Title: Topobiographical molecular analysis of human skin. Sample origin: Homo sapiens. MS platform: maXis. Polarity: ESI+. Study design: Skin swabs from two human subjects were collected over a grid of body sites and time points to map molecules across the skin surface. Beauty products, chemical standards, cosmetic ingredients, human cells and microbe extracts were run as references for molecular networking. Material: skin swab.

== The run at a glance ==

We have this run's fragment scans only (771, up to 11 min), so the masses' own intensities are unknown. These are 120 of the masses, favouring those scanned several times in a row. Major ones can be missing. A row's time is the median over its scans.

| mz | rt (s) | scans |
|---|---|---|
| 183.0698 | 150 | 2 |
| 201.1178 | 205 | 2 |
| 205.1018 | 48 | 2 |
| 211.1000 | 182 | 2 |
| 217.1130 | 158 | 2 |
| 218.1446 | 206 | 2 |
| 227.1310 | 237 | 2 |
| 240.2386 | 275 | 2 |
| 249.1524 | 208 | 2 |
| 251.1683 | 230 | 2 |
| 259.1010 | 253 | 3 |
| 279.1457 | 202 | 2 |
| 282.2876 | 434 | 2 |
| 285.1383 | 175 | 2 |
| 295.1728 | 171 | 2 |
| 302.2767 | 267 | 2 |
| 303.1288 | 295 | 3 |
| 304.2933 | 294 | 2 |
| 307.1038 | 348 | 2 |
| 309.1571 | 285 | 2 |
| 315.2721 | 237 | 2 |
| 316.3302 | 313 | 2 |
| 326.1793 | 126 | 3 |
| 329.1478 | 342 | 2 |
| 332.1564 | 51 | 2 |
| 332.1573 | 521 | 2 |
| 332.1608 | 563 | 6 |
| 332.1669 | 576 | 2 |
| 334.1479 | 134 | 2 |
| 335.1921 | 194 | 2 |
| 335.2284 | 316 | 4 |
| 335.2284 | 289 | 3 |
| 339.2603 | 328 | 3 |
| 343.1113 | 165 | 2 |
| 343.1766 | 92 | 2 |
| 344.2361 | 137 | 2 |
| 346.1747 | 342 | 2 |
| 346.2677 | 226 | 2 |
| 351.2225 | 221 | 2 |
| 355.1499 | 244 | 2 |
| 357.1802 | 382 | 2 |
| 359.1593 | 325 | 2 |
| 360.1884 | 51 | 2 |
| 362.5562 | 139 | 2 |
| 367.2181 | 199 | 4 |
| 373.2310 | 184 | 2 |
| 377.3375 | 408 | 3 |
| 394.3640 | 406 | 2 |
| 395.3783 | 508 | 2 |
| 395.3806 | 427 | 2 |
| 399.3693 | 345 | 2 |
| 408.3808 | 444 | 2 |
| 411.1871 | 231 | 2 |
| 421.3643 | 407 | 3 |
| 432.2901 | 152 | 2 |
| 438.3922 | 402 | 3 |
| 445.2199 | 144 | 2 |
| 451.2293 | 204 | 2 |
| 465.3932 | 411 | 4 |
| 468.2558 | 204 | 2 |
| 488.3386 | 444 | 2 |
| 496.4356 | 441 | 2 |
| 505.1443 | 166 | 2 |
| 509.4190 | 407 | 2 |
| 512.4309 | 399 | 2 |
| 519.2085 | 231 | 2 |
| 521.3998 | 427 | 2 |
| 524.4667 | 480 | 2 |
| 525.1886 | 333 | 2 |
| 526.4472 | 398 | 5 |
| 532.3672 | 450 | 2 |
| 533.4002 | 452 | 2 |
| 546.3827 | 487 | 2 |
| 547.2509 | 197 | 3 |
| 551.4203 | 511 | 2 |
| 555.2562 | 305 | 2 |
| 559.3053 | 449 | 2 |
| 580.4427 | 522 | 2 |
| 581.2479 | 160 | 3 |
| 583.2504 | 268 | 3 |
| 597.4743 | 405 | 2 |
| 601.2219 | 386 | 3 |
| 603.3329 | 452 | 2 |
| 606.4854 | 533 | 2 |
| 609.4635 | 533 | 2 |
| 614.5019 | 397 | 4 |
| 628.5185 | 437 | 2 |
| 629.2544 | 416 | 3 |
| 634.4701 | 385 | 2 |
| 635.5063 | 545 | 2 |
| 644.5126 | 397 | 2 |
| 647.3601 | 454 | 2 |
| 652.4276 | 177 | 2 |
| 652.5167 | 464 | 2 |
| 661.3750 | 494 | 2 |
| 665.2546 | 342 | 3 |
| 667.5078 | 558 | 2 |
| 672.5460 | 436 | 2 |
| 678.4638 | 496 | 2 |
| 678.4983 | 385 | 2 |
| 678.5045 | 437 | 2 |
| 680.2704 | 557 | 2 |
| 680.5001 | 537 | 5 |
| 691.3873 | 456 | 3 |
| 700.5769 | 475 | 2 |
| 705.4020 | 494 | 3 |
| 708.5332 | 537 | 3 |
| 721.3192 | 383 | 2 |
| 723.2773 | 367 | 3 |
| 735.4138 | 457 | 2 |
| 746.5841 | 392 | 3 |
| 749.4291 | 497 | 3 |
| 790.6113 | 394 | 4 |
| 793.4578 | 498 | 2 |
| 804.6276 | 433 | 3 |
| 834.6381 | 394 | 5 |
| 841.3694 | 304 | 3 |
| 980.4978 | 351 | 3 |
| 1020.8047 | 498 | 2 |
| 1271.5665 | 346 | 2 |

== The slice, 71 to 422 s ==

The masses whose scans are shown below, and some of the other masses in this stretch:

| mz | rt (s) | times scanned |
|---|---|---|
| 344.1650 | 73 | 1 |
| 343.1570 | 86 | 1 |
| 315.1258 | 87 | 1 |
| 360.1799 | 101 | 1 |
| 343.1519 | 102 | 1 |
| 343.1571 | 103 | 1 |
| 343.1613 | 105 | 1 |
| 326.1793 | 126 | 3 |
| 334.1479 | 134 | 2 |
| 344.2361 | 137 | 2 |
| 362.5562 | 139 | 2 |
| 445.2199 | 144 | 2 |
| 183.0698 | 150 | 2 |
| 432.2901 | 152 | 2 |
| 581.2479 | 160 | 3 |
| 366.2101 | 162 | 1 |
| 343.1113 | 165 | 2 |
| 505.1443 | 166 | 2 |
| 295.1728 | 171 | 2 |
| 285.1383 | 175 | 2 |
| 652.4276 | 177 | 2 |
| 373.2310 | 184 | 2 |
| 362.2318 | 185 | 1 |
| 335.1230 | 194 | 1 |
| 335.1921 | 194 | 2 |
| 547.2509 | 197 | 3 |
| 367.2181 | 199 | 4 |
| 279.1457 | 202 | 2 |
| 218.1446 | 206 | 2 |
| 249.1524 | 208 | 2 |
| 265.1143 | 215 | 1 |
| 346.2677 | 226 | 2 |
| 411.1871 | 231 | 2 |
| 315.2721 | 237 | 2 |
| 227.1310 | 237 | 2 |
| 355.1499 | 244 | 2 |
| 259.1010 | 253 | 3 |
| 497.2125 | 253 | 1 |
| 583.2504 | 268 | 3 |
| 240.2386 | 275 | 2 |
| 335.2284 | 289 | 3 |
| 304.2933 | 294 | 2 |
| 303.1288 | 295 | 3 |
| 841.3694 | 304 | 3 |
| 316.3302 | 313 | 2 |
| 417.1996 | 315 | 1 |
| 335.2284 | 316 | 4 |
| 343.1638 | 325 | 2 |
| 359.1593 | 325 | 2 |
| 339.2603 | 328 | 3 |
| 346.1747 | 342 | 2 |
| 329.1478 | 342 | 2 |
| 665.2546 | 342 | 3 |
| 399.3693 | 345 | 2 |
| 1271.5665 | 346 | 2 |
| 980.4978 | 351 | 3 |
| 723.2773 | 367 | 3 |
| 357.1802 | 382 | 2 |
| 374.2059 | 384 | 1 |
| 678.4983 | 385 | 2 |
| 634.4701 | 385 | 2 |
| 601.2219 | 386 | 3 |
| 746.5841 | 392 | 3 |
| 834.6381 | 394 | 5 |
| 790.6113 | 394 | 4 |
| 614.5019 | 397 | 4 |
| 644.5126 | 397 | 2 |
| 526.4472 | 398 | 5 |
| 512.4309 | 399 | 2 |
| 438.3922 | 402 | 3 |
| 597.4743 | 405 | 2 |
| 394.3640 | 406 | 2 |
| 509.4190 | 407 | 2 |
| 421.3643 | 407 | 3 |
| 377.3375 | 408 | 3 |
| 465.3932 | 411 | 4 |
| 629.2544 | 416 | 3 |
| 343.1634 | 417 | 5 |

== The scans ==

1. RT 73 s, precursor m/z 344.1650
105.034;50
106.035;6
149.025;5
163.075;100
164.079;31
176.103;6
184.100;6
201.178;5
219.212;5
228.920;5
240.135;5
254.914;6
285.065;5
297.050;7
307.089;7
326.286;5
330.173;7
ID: Best ion formula, uncertain: C16H26NO7+.
Annotated peaks: 163.075 C10H11O2+; 105.034 C7H5O+

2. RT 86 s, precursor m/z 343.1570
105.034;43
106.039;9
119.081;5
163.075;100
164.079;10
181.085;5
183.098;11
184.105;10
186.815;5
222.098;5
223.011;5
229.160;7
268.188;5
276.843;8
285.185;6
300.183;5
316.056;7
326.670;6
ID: Tentatively Di(propylene glycol) dibenzoate, CC(COCC(C)OC(=O)c1ccccc1)OC(=O)c1ccccc1 (C20H22O5, [M+H]+).
Possible structures for C20H22O5 [M+H]+ (probability): 55% Di(propylene glycol) dibenzoate, CC(COCC(C)OC(=O)c1ccccc1)OC(=O)c1ccccc1; 20% 2-(2-benzoyloxypropoxy)propyl benzoate, CC(COC(=O)c1ccccc1)OCC(C)OC(=O)c1ccccc1; 6% 3-(3-benzoyloxypropoxy)propyl benzoate, O=C(OCCCOCCCOC(=O)c1ccccc1)c1ccccc1; 6% 2-(1-benzoyloxypropan-2-yloxy)propyl benzoate, CC(COC(=O)c1ccccc1)OC(C)COC(=O)c1ccccc1; 13% none of these
Annotated peaks: 229.160 C16H21O+; 181.085 C10H13O3+; 163.075 C10H11O2+; 105.034 C7H5O+

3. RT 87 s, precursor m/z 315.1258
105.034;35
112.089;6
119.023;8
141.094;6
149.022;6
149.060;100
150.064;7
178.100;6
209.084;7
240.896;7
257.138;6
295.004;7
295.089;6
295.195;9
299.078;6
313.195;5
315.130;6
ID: Likely Diethylene glycol dibenzoate, O=C(OCCOCCOC(=O)c1ccccc1)c1ccccc1 (C18H18O5, [M+H]+).
Possible structures for C18H18O5 [M+H]+ (probability): 85% Diethylene glycol dibenzoate, O=C(OCCOCCOC(=O)c1ccccc1)c1ccccc1; 15% none of these
Annotated peaks: 149.060 C9H9O2+ (piece *CCOC(=O)c1ccccc1); 149.022 C8H5O3+; 105.034 C7H5O+ benzoyl

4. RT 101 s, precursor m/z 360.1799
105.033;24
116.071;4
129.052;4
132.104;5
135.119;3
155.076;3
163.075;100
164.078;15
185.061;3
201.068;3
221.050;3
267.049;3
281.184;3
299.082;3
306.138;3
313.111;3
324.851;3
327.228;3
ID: [M+NH4]+ of C20H22O5; probably Di(propylene glycol) dibenzoate, CC(COCC(C)OC(=O)c1ccccc1)OC(=O)c1ccccc1 or a near isomer.
Possible structures for C20H22O5 [M+NH4]+ (probability): 30% Di(propylene glycol) dibenzoate, CC(COCC(C)OC(=O)c1ccccc1)OC(=O)c1ccccc1; 14% 2-(2-benzoyloxypropoxy)propyl benzoate, CC(COC(=O)c1ccccc1)OCC(C)OC(=O)c1ccccc1; 6% 2-(1-benzoyloxypropan-2-yloxy)propyl benzoate, CC(COC(=O)c1ccccc1)OC(C)COC(=O)c1ccccc1; 4% 3-(3-benzoyloxypropoxy)propyl benzoate, O=C(OCCCOCCCOC(=O)c1ccccc1)c1ccccc1; 46% none of these
Annotated peaks: 163.075 C10H11O2+; 105.033 C7H5O+

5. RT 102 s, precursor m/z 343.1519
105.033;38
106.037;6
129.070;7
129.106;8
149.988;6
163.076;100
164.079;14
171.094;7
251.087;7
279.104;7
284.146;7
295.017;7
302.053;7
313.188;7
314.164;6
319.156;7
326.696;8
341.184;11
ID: Appears at about the same time as scan 4, and the two masses fit one molecule, C20H22O5, as [M+NH4]+ there and [M+H]+ here. Tentatively Di(propylene glycol) dibenzoate, CC(COCC(C)OC(=O)c1ccccc1)OC(=O)c1ccccc1 (C20H22O5, [M+H]+). Class: Benzene and substituted derivatives. This scan alone may not settle the call.
Possible structures for C20H22O5 [M+H]+ (probability): 53% Di(propylene glycol) dibenzoate, CC(COCC(C)OC(=O)c1ccccc1)OC(=O)c1ccccc1; 18% 2-(2-benzoyloxypropoxy)propyl benzoate, CC(COC(=O)c1ccccc1)OCC(C)OC(=O)c1ccccc1; 6% 3-(3-benzoyloxypropoxy)propyl benzoate, O=C(OCCCOCCCOC(=O)c1ccccc1)c1ccccc1; 6% 2-(1-benzoyloxypropan-2-yloxy)propyl benzoate, CC(COC(=O)c1ccccc1)OC(C)COC(=O)c1ccccc1; 17% none of these
Annotated peaks: 251.087 C13H15O5+ (C7H8 lost); 163.076 C10H11O2+; 129.070 C10H9+; 105.033 C7H5O+

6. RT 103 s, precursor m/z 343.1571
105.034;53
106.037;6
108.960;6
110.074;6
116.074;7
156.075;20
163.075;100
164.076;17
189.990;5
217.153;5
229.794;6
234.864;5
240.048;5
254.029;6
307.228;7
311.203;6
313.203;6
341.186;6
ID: Tentatively Di(propylene glycol) dibenzoate, CC(COCC(C)OC(=O)c1ccccc1)OC(=O)c1ccccc1 or a related isomer (C20H22O5, [M+H]+). This scan alone may not settle the call.
Possible structures for C20H22O5 [M+H]+ (probability): 44% Di(propylene glycol) dibenzoate, CC(COCC(C)OC(=O)c1ccccc1)OC(=O)c1ccccc1; 8% 2-(2-benzoyloxypropoxy)propyl benzoate, CC(COC(=O)c1ccccc1)OCC(C)OC(=O)c1ccccc1; 7% 3-(3-benzoyloxypropoxy)propyl benzoate, O=C(OCCCOCCCOC(=O)c1ccccc1)c1ccccc1; 6% 2-(1-benzoyloxypropan-2-yloxy)propyl benzoate, CC(COC(=O)c1ccccc1)OC(C)COC(=O)c1ccccc1; 35% none of these
Annotated peaks: 163.075 C10H11O2+; 105.034 C7H5O+

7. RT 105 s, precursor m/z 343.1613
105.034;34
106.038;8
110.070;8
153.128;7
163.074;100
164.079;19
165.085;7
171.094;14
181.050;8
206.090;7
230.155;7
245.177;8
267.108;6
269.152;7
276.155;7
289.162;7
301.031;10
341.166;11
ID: Best ion formula, uncertain: C19H23N2O4+. This scan alone may not settle the call.
Annotated peaks: 276.155 C16H22NO3+ (C3HNO lost); 269.152 C18H21O2+ (CH2N2O2 lost); 230.155 C15H20NO+; 181.050 C9H9O4+; 163.074 C10H11O2+; 153.128 C10H17O+; 105.034 C7H5O+

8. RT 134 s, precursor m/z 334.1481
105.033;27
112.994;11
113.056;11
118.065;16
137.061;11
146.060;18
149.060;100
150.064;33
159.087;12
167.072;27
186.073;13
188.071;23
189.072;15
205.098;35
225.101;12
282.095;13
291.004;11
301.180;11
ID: Best ion formula, uncertain: C14H24NO8+. Another ion of the same compound would help confirm this.
Annotated peaks: 282.095 C13H16NO6+; 188.071 C11H10NO2+; 186.073 C8H12NO4+; 149.060 C9H9O2+; 105.033 C7H5O+

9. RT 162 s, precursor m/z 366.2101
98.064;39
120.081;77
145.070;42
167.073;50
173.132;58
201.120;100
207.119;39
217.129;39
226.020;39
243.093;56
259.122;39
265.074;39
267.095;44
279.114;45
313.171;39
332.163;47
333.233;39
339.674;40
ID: Best ion formula, uncertain: C16H32NO8+. Another ion of the same compound would help confirm this.

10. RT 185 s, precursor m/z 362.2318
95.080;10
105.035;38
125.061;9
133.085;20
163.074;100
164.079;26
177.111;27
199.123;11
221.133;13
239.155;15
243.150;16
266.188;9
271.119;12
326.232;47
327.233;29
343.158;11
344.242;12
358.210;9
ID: Best ion formula, uncertain: C21H32NO4+.

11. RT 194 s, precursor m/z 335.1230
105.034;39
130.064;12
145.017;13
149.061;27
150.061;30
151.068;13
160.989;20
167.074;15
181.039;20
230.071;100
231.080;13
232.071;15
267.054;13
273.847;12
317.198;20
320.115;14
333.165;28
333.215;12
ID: Best ion formula, uncertain: C19H20NaO4+. Another ion of the same compound would help confirm this. Much of the strong signal is not assigned to this ion.

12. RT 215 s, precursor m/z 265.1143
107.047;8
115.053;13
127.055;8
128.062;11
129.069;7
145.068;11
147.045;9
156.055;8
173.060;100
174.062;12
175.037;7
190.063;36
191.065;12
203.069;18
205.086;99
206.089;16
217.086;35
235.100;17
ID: Reads as metal adduct ion.

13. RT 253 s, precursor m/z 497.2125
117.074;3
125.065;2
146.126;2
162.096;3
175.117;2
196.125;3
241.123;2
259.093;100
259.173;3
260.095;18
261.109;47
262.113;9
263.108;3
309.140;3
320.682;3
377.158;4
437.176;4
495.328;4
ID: Best ion formula, uncertain: C26H34NaO8+. This scan alone may not settle the call.

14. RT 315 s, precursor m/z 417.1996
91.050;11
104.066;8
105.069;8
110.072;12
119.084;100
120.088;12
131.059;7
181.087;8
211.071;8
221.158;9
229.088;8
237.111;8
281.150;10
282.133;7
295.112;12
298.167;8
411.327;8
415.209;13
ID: Best ion formula, uncertain: C25H30NaO4+. Another ion of the same compound would help confirm this.
Annotated peaks: 237.111 C13H17O4+; 211.071 C12H12NaO2+; 181.087 C10H13O3+; 119.084 C9H11+; 105.069 C8H9+

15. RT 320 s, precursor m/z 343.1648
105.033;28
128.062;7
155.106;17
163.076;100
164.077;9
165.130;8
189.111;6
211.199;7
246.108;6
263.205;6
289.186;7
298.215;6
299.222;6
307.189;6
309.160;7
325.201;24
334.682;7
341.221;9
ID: Best ion formula, uncertain: C19H23N2O4+.
Annotated peaks: 189.111 C9H17O4+; 163.076 C10H11O2+; 155.106 C9H15O2+; 105.033 C7H5O+

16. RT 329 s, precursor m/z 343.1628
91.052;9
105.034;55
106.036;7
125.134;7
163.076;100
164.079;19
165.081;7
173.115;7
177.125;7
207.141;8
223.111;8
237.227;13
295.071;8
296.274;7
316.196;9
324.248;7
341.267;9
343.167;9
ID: Best ion formula, uncertain: C19H23N2O4+. This scan alone may not settle the call.
Annotated peaks: 343.167 C19H23N2O4+ (precursor); 223.111 C16H15O+; 177.125 C12H17O+; 173.115 C9H17O3+; 163.076 C10H11O2+; 125.134 C9H17+; 105.034 C7H5O+; 91.052 C7H7+

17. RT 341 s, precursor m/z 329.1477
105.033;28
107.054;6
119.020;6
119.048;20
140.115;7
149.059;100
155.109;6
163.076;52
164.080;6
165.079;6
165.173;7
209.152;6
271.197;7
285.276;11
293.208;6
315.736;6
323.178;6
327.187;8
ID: Best ion formula, uncertain: C18H21N2O4+. This scan alone may not settle the call.
Annotated peaks: 149.059 C9H9O2+; 119.048 C8H7O+; 105.033 C7H5O+

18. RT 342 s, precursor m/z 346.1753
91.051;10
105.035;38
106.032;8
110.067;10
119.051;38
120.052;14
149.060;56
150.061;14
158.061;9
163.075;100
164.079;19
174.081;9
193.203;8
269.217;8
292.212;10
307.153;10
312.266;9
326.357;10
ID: Best ion formula, uncertain: C18H24N3O4+. Another ion of the same compound would help confirm this.
Annotated peaks: 163.075 C10H11O2+; 158.061 C10H8NO+; 149.060 C9H9O2+; 105.035 C7H5O+; 91.051 C2H7N2O2+

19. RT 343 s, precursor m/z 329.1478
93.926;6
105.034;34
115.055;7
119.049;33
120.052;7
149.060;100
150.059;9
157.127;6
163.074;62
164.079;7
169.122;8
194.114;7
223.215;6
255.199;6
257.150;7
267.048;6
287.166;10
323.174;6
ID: Best ion formula, uncertain: C18H21N2O4+. This scan alone may not settle the call.
Annotated peaks: 169.122 C10H17O2+; 163.074 C10H11O2+; 149.060 C9H9O2+; 119.049 C8H7O+; 115.055 C9H7+; 105.034 C7H5O+

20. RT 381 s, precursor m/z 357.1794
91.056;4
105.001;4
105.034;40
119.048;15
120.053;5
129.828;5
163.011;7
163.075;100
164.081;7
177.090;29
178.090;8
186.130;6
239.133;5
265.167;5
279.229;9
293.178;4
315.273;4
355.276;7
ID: Best ion formula, uncertain: C20H25N2O4+.
Annotated peaks: 265.167 C18H21N2+ (C2H4O4 lost); 177.090 C11H13O2+; 163.075 C10H11O2+; 119.048 C8H7O+; 105.034 C7H5O+; 91.056 C7H7+

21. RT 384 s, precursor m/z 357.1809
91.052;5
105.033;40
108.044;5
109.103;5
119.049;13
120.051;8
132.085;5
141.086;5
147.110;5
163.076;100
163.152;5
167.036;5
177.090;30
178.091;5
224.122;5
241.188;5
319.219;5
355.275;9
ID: Best ion formula, uncertain: C20H25N2O4+.
Annotated peaks: 177.090 C11H13O2+; 163.076 C10H11O2+; 147.110 C6H15N2O2+; 119.049 C8H7O+; 108.044 C6H6NO+; 105.033 C7H5O+; 91.052 C7H7+

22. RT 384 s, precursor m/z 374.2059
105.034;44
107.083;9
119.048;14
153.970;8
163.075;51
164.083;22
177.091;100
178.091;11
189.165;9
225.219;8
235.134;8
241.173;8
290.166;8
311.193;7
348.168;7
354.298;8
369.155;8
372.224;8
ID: Best ion formula, uncertain: C20H28N3O4+. Another ion of the same compound would help confirm this.
Annotated peaks: 290.166 C19H20N3+; 189.165 C14H21+; 177.091 C11H13O2+; 163.075 C10H11O2+; 119.048 C8H7O+; 107.083 C8H11+; 105.034 C7H5O+

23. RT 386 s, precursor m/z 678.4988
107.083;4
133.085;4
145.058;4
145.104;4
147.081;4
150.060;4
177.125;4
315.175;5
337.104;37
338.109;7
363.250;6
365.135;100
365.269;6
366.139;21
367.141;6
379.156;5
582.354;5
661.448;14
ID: Best ion formula, uncertain: C36H73NO8P+. This scan alone may not settle the call.
Annotated peaks: 363.250 C22H35O4+; 177.125 C12H17O+; 147.081 C10H11O+; 107.083 C8H11+

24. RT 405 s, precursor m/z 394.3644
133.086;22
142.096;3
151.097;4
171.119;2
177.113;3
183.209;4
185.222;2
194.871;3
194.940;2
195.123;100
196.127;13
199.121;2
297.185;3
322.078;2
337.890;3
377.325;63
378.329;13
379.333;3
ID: Best ion formula, uncertain: C23H49NNaO2+. Another ion of the same compound would help confirm this.

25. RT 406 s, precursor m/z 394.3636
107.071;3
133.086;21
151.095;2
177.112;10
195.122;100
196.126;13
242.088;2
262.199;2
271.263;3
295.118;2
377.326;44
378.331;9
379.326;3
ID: Best ion formula, uncertain: C23H49NNaO2+. Another ion of the same compound would help confirm this.

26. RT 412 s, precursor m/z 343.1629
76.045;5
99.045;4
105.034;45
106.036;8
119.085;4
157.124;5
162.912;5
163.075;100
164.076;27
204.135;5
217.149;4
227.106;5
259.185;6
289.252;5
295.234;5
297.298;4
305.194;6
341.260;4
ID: Best ion formula, uncertain: C19H23N2O4+. This scan alone may not settle the call.
Annotated peaks: 227.106 C15H15O2+; 204.135 C13H18NO+; 163.075 C10H11O2+; 119.085 C9H11+; 105.034 C7H5O+; 99.045 C5H7O2+

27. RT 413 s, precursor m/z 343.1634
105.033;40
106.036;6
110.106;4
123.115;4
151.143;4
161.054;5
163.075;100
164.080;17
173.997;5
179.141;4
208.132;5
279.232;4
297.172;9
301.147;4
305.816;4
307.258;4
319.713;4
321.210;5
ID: Best ion formula, uncertain: C19H23N2O4+. This scan alone may not settle the call.
Annotated peaks: 208.132 C12H18NO2+; 179.141 C12H19O+; 163.075 C10H11O2+; 161.054 C5H9N2O4+; 123.115 C9H15+; 105.033 C7H5O+

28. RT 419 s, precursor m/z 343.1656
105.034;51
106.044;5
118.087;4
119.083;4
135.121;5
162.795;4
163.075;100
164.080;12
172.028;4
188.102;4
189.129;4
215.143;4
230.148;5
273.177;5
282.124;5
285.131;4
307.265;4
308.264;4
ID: Best ion formula, uncertain: C19H23N2O4+.
Annotated peaks: 215.143 C15H19O+; 163.075 C10H11O2+; 119.083 C4H11N2O2+; 118.087 C5H12NO2+; 105.034 C7H5O+

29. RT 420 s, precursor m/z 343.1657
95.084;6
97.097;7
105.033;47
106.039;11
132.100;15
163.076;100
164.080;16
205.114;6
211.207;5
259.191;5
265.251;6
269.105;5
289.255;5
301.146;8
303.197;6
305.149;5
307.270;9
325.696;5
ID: Best ion formula, uncertain: C19H23N2O4+.
Annotated peaks: 305.149 C16H21N2O4+ (C3H2 lost); 163.076 C10H11O2+; 132.100 C6H14NO2+; 105.033 C7H5O+; 95.084 C7H11+

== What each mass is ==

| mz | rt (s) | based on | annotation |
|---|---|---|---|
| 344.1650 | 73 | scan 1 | tentatively C16H26NO7+ |
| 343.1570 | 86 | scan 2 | tentatively Di(propylene glycol) dibenzoate, C20H22O5 [M+H]+, usually a lab contaminant |
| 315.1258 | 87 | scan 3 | likely Diethylene glycol dibenzoate, C18H18O5 [M+H]+, usually a lab contaminant |
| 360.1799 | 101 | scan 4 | likely Di(propylene glycol) dibenzoate or an isomer, C20H22O5 [M+NH4]+, usually a lab contaminant |
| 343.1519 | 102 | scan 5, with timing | probably [M+H]+ of the molecule that gives 360.1799 (likely Di(propylene glycol) dibenzoate or an isomer), usually a lab contaminant |
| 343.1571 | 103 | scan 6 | tentatively Di(propylene glycol) dibenzoate or an isomer, C20H22O5 [M+H]+, usually a lab contaminant |
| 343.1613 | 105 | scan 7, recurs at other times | tentatively C19H23N2O4+ (perhaps background, or a peak's tail) |
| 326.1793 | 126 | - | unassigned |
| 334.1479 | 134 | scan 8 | tentatively C14H24NO8+ |
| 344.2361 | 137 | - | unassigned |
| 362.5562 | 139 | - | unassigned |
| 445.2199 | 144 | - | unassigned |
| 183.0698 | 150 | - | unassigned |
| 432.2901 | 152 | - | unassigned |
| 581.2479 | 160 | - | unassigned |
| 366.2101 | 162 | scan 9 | tentatively C16H32NO8+ |
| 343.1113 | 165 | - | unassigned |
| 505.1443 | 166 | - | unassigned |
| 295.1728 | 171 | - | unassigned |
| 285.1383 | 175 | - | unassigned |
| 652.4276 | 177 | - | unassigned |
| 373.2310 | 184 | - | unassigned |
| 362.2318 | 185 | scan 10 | tentatively C21H32NO4+ |
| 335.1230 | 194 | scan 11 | tentatively C19H20NaO4+ (the spectrum may be mixed) |
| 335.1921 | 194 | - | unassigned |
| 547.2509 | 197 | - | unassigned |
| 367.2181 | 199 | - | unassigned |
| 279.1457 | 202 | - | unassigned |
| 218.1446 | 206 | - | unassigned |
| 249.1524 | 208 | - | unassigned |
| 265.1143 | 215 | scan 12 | probably a metal adduct ion |
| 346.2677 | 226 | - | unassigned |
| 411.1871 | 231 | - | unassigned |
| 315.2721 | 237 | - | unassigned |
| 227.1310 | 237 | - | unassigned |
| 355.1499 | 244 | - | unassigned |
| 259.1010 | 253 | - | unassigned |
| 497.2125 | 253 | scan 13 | tentatively C26H34NaO8+ |
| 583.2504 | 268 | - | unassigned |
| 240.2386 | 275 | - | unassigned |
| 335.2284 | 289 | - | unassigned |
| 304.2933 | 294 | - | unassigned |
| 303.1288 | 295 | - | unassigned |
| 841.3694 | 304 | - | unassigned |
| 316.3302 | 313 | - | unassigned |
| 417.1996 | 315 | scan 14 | tentatively C25H30NaO4+ |
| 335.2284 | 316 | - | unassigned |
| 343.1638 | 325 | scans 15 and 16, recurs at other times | tentatively C19H23N2O4+ (perhaps background, or a peak's tail) |
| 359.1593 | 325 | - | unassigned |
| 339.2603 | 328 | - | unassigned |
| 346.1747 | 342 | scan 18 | tentatively C18H24N3O4+ |
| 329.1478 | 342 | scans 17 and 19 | tentatively C18H21N2O4+ |
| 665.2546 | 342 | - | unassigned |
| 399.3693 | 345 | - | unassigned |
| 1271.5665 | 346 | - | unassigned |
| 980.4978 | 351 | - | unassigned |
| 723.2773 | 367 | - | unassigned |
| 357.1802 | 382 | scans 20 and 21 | tentatively C20H25N2O4+ |
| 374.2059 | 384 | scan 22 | tentatively C20H28N3O4+ |
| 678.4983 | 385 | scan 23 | tentatively C36H73NO8P+ |
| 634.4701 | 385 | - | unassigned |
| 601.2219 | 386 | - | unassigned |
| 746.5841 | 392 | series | likely a PEG-type polymer or detergent, in a series with steps of C2H4O |
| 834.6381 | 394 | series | likely a PEG-type polymer or detergent, in a series with steps of C2H4O |
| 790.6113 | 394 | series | likely a PEG-type polymer or detergent, in a series with steps of C2H4O |
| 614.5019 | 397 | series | likely a PEG-type polymer or detergent, in a series with steps of C2H4O |
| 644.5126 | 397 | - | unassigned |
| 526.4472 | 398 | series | likely a PEG-type polymer or detergent, in a series with steps of C2H4O |
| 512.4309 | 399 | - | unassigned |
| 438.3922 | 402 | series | likely a PEG-type polymer or detergent, in a series with steps of C2H4O |
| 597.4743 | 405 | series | likely a PEG-type polymer or detergent, in a series with steps of C2H4O |
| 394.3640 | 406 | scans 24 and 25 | tentatively C23H49NNaO2+, in a PEG-type series, so probably a contaminant |
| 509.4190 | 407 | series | likely a PEG-type polymer or detergent, in a series with steps of C2H4O |
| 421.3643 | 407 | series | likely a PEG-type polymer or detergent, in a series with steps of C2H4O |
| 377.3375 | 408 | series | likely a PEG-type polymer or detergent, in a series with steps of C2H4O |
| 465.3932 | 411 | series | likely a PEG-type polymer or detergent, in a series with steps of C2H4O |
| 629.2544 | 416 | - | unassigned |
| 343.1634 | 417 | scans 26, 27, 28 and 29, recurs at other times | tentatively C19H23N2O4+ (perhaps background, or a peak's tail) |

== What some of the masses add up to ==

- At 101 s, 2 masses probably come from one molecule, likely Di(propylene glycol) dibenzoate or an isomer (C20H22O5), usually a lab contaminant: 360.1799 [M+NH4]+ and 343.1519 [M+H]+.